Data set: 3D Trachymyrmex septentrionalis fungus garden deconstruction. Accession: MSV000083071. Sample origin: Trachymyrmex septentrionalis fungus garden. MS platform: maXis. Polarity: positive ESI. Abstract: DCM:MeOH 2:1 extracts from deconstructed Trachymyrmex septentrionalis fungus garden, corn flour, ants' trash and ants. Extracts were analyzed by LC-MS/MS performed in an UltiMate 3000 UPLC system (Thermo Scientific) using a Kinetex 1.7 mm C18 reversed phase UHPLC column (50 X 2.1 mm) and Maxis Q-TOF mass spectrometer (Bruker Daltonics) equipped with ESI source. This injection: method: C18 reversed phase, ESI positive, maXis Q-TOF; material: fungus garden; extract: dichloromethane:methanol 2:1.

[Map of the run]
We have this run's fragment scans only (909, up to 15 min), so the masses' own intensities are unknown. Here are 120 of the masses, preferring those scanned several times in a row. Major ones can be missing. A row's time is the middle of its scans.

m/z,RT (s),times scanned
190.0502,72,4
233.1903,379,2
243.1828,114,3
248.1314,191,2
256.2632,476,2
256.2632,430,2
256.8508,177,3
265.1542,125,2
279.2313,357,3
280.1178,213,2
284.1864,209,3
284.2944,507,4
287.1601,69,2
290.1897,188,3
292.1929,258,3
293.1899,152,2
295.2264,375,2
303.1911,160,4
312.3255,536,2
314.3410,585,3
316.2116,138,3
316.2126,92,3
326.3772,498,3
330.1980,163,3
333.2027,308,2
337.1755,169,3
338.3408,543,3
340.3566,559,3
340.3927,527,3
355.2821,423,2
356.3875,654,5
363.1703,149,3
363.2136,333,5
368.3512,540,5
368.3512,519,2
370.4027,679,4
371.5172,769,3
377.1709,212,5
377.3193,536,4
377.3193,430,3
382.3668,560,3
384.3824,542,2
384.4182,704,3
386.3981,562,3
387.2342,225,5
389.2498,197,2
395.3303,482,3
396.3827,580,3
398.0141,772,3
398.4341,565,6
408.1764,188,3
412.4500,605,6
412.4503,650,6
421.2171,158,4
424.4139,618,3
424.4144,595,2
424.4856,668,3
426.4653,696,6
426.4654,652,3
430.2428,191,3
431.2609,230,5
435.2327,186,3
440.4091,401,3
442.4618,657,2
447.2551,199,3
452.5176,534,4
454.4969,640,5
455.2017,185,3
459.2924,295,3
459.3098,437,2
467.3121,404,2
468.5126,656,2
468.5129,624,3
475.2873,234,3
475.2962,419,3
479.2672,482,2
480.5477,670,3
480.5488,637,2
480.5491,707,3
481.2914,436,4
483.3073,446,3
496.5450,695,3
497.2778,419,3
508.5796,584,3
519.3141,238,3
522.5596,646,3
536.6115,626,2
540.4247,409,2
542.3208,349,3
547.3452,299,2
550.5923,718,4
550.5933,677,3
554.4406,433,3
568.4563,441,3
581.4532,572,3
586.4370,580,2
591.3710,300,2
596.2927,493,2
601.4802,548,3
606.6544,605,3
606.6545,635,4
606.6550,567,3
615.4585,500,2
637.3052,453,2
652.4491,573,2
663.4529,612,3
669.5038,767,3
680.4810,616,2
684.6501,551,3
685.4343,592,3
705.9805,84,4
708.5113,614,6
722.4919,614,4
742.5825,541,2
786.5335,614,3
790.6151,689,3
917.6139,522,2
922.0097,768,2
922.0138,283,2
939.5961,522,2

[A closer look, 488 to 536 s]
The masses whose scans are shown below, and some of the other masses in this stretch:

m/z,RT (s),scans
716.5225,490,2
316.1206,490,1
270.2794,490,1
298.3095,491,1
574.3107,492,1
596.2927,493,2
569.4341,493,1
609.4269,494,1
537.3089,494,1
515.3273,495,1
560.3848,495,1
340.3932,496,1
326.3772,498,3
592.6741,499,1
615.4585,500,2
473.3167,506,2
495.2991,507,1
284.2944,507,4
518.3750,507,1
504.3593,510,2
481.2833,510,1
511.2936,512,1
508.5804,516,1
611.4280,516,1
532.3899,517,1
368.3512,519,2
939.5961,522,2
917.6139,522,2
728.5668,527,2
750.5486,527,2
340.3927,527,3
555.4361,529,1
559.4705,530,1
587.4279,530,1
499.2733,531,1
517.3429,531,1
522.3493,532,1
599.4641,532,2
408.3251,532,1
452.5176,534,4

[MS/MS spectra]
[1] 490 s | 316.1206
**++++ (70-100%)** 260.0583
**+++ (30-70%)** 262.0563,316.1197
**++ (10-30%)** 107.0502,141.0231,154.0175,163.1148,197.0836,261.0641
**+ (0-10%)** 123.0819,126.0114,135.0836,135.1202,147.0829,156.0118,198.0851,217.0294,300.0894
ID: Losses from the precursor: C4H8 to 260.0583. Small ions: 123.0819 C8H11O+, 107.0502 C7H7O+.

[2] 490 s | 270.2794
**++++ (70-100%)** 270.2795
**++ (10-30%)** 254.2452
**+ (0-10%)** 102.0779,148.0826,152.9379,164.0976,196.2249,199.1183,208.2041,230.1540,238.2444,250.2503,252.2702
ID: The ion is C17H36NO+. A better scan would help confirm this.

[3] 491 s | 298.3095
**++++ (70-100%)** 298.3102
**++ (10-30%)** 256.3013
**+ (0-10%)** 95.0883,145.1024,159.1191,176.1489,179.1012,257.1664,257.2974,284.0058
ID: The ion is C19H40NO+.

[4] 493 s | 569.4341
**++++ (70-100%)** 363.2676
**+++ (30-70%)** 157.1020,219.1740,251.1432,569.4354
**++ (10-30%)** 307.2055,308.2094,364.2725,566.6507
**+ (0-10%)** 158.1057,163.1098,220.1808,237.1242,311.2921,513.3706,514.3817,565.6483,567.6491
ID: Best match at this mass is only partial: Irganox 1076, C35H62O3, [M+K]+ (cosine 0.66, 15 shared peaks). Small ions: 157.1020 C12H13+.

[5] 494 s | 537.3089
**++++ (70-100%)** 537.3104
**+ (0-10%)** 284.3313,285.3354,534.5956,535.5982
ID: Best ion formula, uncertain: C31H47NaO4P+. This ion alone may not settle the call.

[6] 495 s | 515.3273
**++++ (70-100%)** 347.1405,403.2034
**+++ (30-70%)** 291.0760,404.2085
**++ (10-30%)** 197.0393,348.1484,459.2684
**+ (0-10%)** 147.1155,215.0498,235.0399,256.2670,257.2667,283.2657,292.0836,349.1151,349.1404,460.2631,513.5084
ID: C31H48O4P+; most likely C31H47O4P as [M+H]+. No structure assigned. Estimated probability 0.86.
Candidates for C31H47O4P [M+H]+, with the chance of each: CC(=O)CP(=O)(Oc1ccc(C(C)(C)C)cc1C(C)(C)C)Oc1ccc(C(C)(C)C)cc1C(C)(C)C (in silico), p=0.06 | CC(C)(C)c1cc2c(c(C(C)(C)C)c1)OP(=O)(O)Oc1c(cc(C(C)(C)C)cc1C(C)(C)C)CCC2, p=0.06 | not listed, p=0.88
Peak formulas, by exact mass: m/z 459.2684 C27H40O4P+ | m/z 403.2034 C23H32O4P+ | m/z 348.1484 C19H25O4P+• | m/z 347.1405 C19H24O4P+

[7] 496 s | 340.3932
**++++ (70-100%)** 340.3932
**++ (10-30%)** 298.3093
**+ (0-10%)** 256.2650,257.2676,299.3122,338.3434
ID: Best ion formula, uncertain: C23H50N+. Possibly formed in the source.

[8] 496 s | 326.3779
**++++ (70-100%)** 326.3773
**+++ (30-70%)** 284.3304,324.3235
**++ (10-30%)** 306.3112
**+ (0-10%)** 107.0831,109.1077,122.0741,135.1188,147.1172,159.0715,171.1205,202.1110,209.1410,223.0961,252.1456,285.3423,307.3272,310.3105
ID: Best ion formula, uncertain: C22H48N+.

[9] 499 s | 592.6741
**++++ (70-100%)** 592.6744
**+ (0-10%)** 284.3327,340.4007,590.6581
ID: The ion is C41H86N+.

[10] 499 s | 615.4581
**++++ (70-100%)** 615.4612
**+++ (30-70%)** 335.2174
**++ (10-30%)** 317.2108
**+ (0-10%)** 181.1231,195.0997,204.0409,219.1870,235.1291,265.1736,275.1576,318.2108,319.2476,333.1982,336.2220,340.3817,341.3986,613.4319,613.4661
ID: Best ion formula, uncertain: C36H64NaO6+.

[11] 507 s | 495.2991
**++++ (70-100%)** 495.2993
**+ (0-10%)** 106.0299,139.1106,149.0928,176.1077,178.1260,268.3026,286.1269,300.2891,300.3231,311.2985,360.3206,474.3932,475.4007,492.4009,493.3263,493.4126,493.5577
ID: Best ion formula, uncertain: C29H45NaO3P+. This ion alone may not settle the call.

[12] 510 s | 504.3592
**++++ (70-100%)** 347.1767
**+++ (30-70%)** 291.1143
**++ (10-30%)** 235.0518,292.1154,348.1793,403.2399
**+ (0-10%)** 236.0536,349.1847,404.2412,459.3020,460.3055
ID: [M+NH4]+ of C30H47O3P; best candidate, uncertain: bis(2,4-ditert-butylphenyl) ethyl phosphite, CCOP(Oc1ccc(C(C)(C)C)cc1C(C)(C)C)Oc1ccc(C(C)(C)C)cc1C(C)(C)C. A better scan would help confirm this. Estimated probability 0.58.
Candidates for C30H47O3P [M+NH4]+, with the chance of each: bis(2,4-ditert-butylphenyl) ethyl phosphite, CCOP(Oc1ccc(C(C)(C)C)cc1C(C)(C)C)Oc1ccc(C(C)(C)C)cc1C(C)(C)C, p=0.58 | not listed, p=0.42
Peak formulas, by exact mass: m/z 459.3020 C28H44O3P+ | m/z 403.2399 C24H36O3P+ | m/z 347.1767 C20H28O3P+ | m/z 291.1143 C16H20O3P+ | m/z 235.0518 C12H12O3P+

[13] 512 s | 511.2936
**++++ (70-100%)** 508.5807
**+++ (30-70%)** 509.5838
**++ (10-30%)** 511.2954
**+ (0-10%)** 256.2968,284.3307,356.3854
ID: The ion is C29H45NaO4P+. This ion alone may not settle the call. Much of the strong signal is not assigned to this ion.

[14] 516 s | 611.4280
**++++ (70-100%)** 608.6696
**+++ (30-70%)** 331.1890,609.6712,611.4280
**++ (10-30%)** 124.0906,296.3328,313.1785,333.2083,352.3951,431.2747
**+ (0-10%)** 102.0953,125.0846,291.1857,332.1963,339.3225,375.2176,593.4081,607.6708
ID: Best ion formula, uncertain: C36H60NaO6+. A better scan would help confirm this. Much of the strong signal is not assigned to this ion.

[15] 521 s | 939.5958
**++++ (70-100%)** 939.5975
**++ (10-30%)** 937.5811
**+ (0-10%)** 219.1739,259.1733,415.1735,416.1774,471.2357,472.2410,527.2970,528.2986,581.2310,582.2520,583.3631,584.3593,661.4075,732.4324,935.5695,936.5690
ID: Best ion formula, uncertain: C56H84NaO10+. This ion alone may not settle the call.

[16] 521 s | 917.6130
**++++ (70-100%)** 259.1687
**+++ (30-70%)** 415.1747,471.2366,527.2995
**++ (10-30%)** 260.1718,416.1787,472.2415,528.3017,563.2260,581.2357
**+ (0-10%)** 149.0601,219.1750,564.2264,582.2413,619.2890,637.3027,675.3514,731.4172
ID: Likely CC(C)(C)c1cc(CCC(=O)OCC(CO)(COC(=O)CCc2cc(C(C)(C)C)c(O)c(C(C)(C)C)c2)COC(=O)CCc2cc(C(C)(C)C)c(O)c(C(C)(C)C)c2)cc(C(C)(C)C)c1O (C56H84O10, [M+H]+). Estimated probability 0.73.
Candidates for C56H84O10 [M+H]+, with the chance of each: CC(C)(C)c1cc(CCC(=O)OCC(CO)(COC(=O)CCc2cc(C(C)(C)C)c(O)c(C(C)(C)C)c2)COC(=O)CCc2cc(C(C)(C)C)c(O)c(C(C)(C)C)c2)cc(C(C)(C)C)c1O, p=0.73 | not listed, p=0.27
Peak formulas, by exact mass: m/z 731.4172 C44H59O9+ | m/z 675.3514 C40H51O9+ | m/z 637.3027 C36H45O10+ | m/z 619.2890 C36H43O9+ | m/z 563.2260 C32H35O9+ | m/z 527.2995 C31H43O7+ | m/z 415.1747 C23H27O7+ | m/z 259.1687 C17H23O2+ | m/z 219.1750 C15H23O+ (*Cc1cc(C(C)(C)C)c(O)c(C(C)(C)C)c1)

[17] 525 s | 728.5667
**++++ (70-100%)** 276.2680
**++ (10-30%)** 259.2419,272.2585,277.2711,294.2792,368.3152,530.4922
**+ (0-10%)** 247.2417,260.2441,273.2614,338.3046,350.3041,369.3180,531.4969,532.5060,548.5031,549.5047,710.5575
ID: [M+H]+ of HexCer 35:2;O3, C41H77NO9. Estimated probability 0.96.
Peak formulas, by exact mass: m/z 548.5031 C35H66NO3+ | m/z 368.3152 C22H42NO3+ | m/z 338.3046 C21H40NO2+ | m/z 294.2792 C19H36NO+ | m/z 276.2680 C19H34N+ | m/z 272.2585 C16H34NO2+ | m/z 259.2419 C19H31+

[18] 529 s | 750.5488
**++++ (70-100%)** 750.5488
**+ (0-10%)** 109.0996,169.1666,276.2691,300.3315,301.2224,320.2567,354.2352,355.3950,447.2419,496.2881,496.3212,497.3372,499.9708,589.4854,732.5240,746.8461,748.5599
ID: Appears at about the same time as scan 17, and the two masses fit one molecule, C41H77NO9, as [M+H]+ there and [M+Na]+ here. Tentatively the lipid HexCer 35:2;O3 (C41H77NO9, [M+Na]+).

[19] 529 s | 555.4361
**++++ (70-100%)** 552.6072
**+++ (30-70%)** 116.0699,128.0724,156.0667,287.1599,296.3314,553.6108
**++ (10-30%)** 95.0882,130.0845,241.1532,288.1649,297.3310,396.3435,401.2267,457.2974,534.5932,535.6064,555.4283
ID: Small ions: 156.0667 C7H10NO3+.

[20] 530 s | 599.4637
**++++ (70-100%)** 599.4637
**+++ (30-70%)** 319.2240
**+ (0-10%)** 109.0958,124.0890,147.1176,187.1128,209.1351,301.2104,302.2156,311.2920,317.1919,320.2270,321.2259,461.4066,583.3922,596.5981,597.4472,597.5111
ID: C36H64NaO5+; most likely C36H64O5 as [M+Na]+. No structure assigned. Estimated probability 0.72.
Peak formulas, by exact mass: m/z 599.4637 C36H64NaO5+ (precursor) | m/z 319.2240 C18H32NaO3+

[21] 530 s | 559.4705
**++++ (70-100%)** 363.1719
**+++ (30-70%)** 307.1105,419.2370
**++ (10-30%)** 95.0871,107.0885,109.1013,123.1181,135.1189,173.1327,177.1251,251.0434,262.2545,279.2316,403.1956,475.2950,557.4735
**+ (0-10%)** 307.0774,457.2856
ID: Best ion formula, uncertain: C36H63O4+. A better scan would help confirm this. Much of the strong signal is not assigned to this ion.

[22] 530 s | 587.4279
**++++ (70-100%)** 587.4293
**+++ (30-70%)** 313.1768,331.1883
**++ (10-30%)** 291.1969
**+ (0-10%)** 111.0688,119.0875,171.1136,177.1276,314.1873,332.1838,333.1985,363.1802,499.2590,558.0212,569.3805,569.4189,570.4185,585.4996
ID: Ranked ion formulas (unconfirmed): C31H59N2O8+, score 0.40. Losses from the precursor: H2O to 569.4189.

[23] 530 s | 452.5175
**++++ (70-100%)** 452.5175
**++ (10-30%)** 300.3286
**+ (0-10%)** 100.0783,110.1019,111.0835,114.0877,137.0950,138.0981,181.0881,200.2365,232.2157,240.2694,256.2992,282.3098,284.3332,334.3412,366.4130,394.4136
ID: Best ion formula, uncertain: C31H66N+. A better scan would help confirm this.

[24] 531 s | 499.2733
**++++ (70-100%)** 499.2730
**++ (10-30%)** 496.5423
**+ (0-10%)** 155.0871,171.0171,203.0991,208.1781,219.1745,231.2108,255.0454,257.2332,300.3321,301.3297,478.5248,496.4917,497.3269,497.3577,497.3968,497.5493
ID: Small ions: 155.0871 C12H11+.

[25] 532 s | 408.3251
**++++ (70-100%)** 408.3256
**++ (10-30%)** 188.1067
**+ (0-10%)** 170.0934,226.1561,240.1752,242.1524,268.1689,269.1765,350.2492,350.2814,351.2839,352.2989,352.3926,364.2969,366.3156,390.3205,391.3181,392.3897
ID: Ranked ion formulas (unconfirmed): C21H47NO4P+, score 0.11. Losses from the precursor: C2H2O to 366.3156.

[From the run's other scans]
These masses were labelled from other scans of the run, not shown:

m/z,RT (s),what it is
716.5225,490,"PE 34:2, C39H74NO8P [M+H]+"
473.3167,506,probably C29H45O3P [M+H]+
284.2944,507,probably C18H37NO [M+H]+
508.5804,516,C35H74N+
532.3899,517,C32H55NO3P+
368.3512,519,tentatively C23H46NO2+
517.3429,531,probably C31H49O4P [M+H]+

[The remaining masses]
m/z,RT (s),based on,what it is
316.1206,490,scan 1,unassigned
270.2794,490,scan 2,probably C17H36NO+
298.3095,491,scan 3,probably C19H40NO+
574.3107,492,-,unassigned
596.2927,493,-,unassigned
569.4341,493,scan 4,unassigned
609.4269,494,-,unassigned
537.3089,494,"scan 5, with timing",probably [M+Na]+ of the molecule that gives 515.3273 (C31H47O4P)
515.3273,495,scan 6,probably C31H47O4P [M+H]+
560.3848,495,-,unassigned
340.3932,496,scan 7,tentatively C23H50N+
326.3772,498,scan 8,tentatively C22H48N+
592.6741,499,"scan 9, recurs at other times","probably C41H86N+ (perhaps background, or a peak's tail)"
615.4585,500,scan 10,tentatively C36H64NaO6+
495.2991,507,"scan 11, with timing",probably [M+Na]+ of the molecule that gives 473.3167 (C29H45O3P)
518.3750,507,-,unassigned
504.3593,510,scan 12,"tentatively bis(2,4-ditert-butylphenyl) ethyl phosphite, C30H47O3P [M+NH4]+, usually a lab contaminant"
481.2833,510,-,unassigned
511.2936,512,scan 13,probably C29H45NaO4P+ (the spectrum may be mixed)
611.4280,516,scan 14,tentatively C36H60NaO6+ (the spectrum may be mixed)
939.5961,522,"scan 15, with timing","probably [M+Na]+ of the molecule that gives 917.6139 (C56H84O10), usually a lab contaminant"
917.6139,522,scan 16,"likely CC(C)(C)c1cc(CCC(=O)OCC(CO)(COC(=O)CCc2cc(C(C)(C)C)c(O)c(C(C)(C)C)c2)COC(=O)CCc2cc(C(C)(C)C)c(O)c(C(C)(C)C)c2)cc(C(C)(C)C)c1O, C56H84O10 [M+H]+, usually a lab contaminant"
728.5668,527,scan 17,"HexCer 35:2;O3, C41H77NO9 [M+H]+"
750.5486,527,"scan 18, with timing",probably [M+Na]+ of the molecule that gives 728.5668 (HexCer 35:2;O3)
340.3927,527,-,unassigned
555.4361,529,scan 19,unassigned
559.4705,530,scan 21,tentatively C36H63O4+ (the spectrum may be mixed)
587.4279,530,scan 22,unassigned
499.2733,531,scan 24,unassigned
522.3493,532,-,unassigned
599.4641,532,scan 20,probably C36H64O5 [M+Na]+
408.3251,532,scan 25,unassigned
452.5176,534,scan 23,tentatively C31H66N+

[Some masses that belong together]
- At 495 s, 2 masses probably come from one molecule, C31H47O4P: 515.3273 [M+H]+ and 537.3089 [M+Na]+.
- At 506 s, 2 masses probably come from one molecule, C29H45O3P: 473.3167 [M+H]+ and 495.2991 [M+Na]+.
- At 522 s, 2 masses probably come from one molecule, likely CC(C)(C)c1cc(CCC(=O)OCC(CO)(COC(=O)CCc2cc(C(C)(C)C)c(O)c(C(C)(C)C)c2)COC(=O)CCc2cc(C(C)(C)C)c(O)c(C(C)(C)C)c2)cc(C(C)(C)C)c1O (C56H84O10), usually a lab contaminant: 917.6139 [M+H]+ and 939.5961 [M+Na]+.
- At 527 s, 2 masses probably come from one molecule, HexCer 35:2;O3 (C41H77NO9): 728.5668 [M+H]+ and 750.5486 [M+Na]+.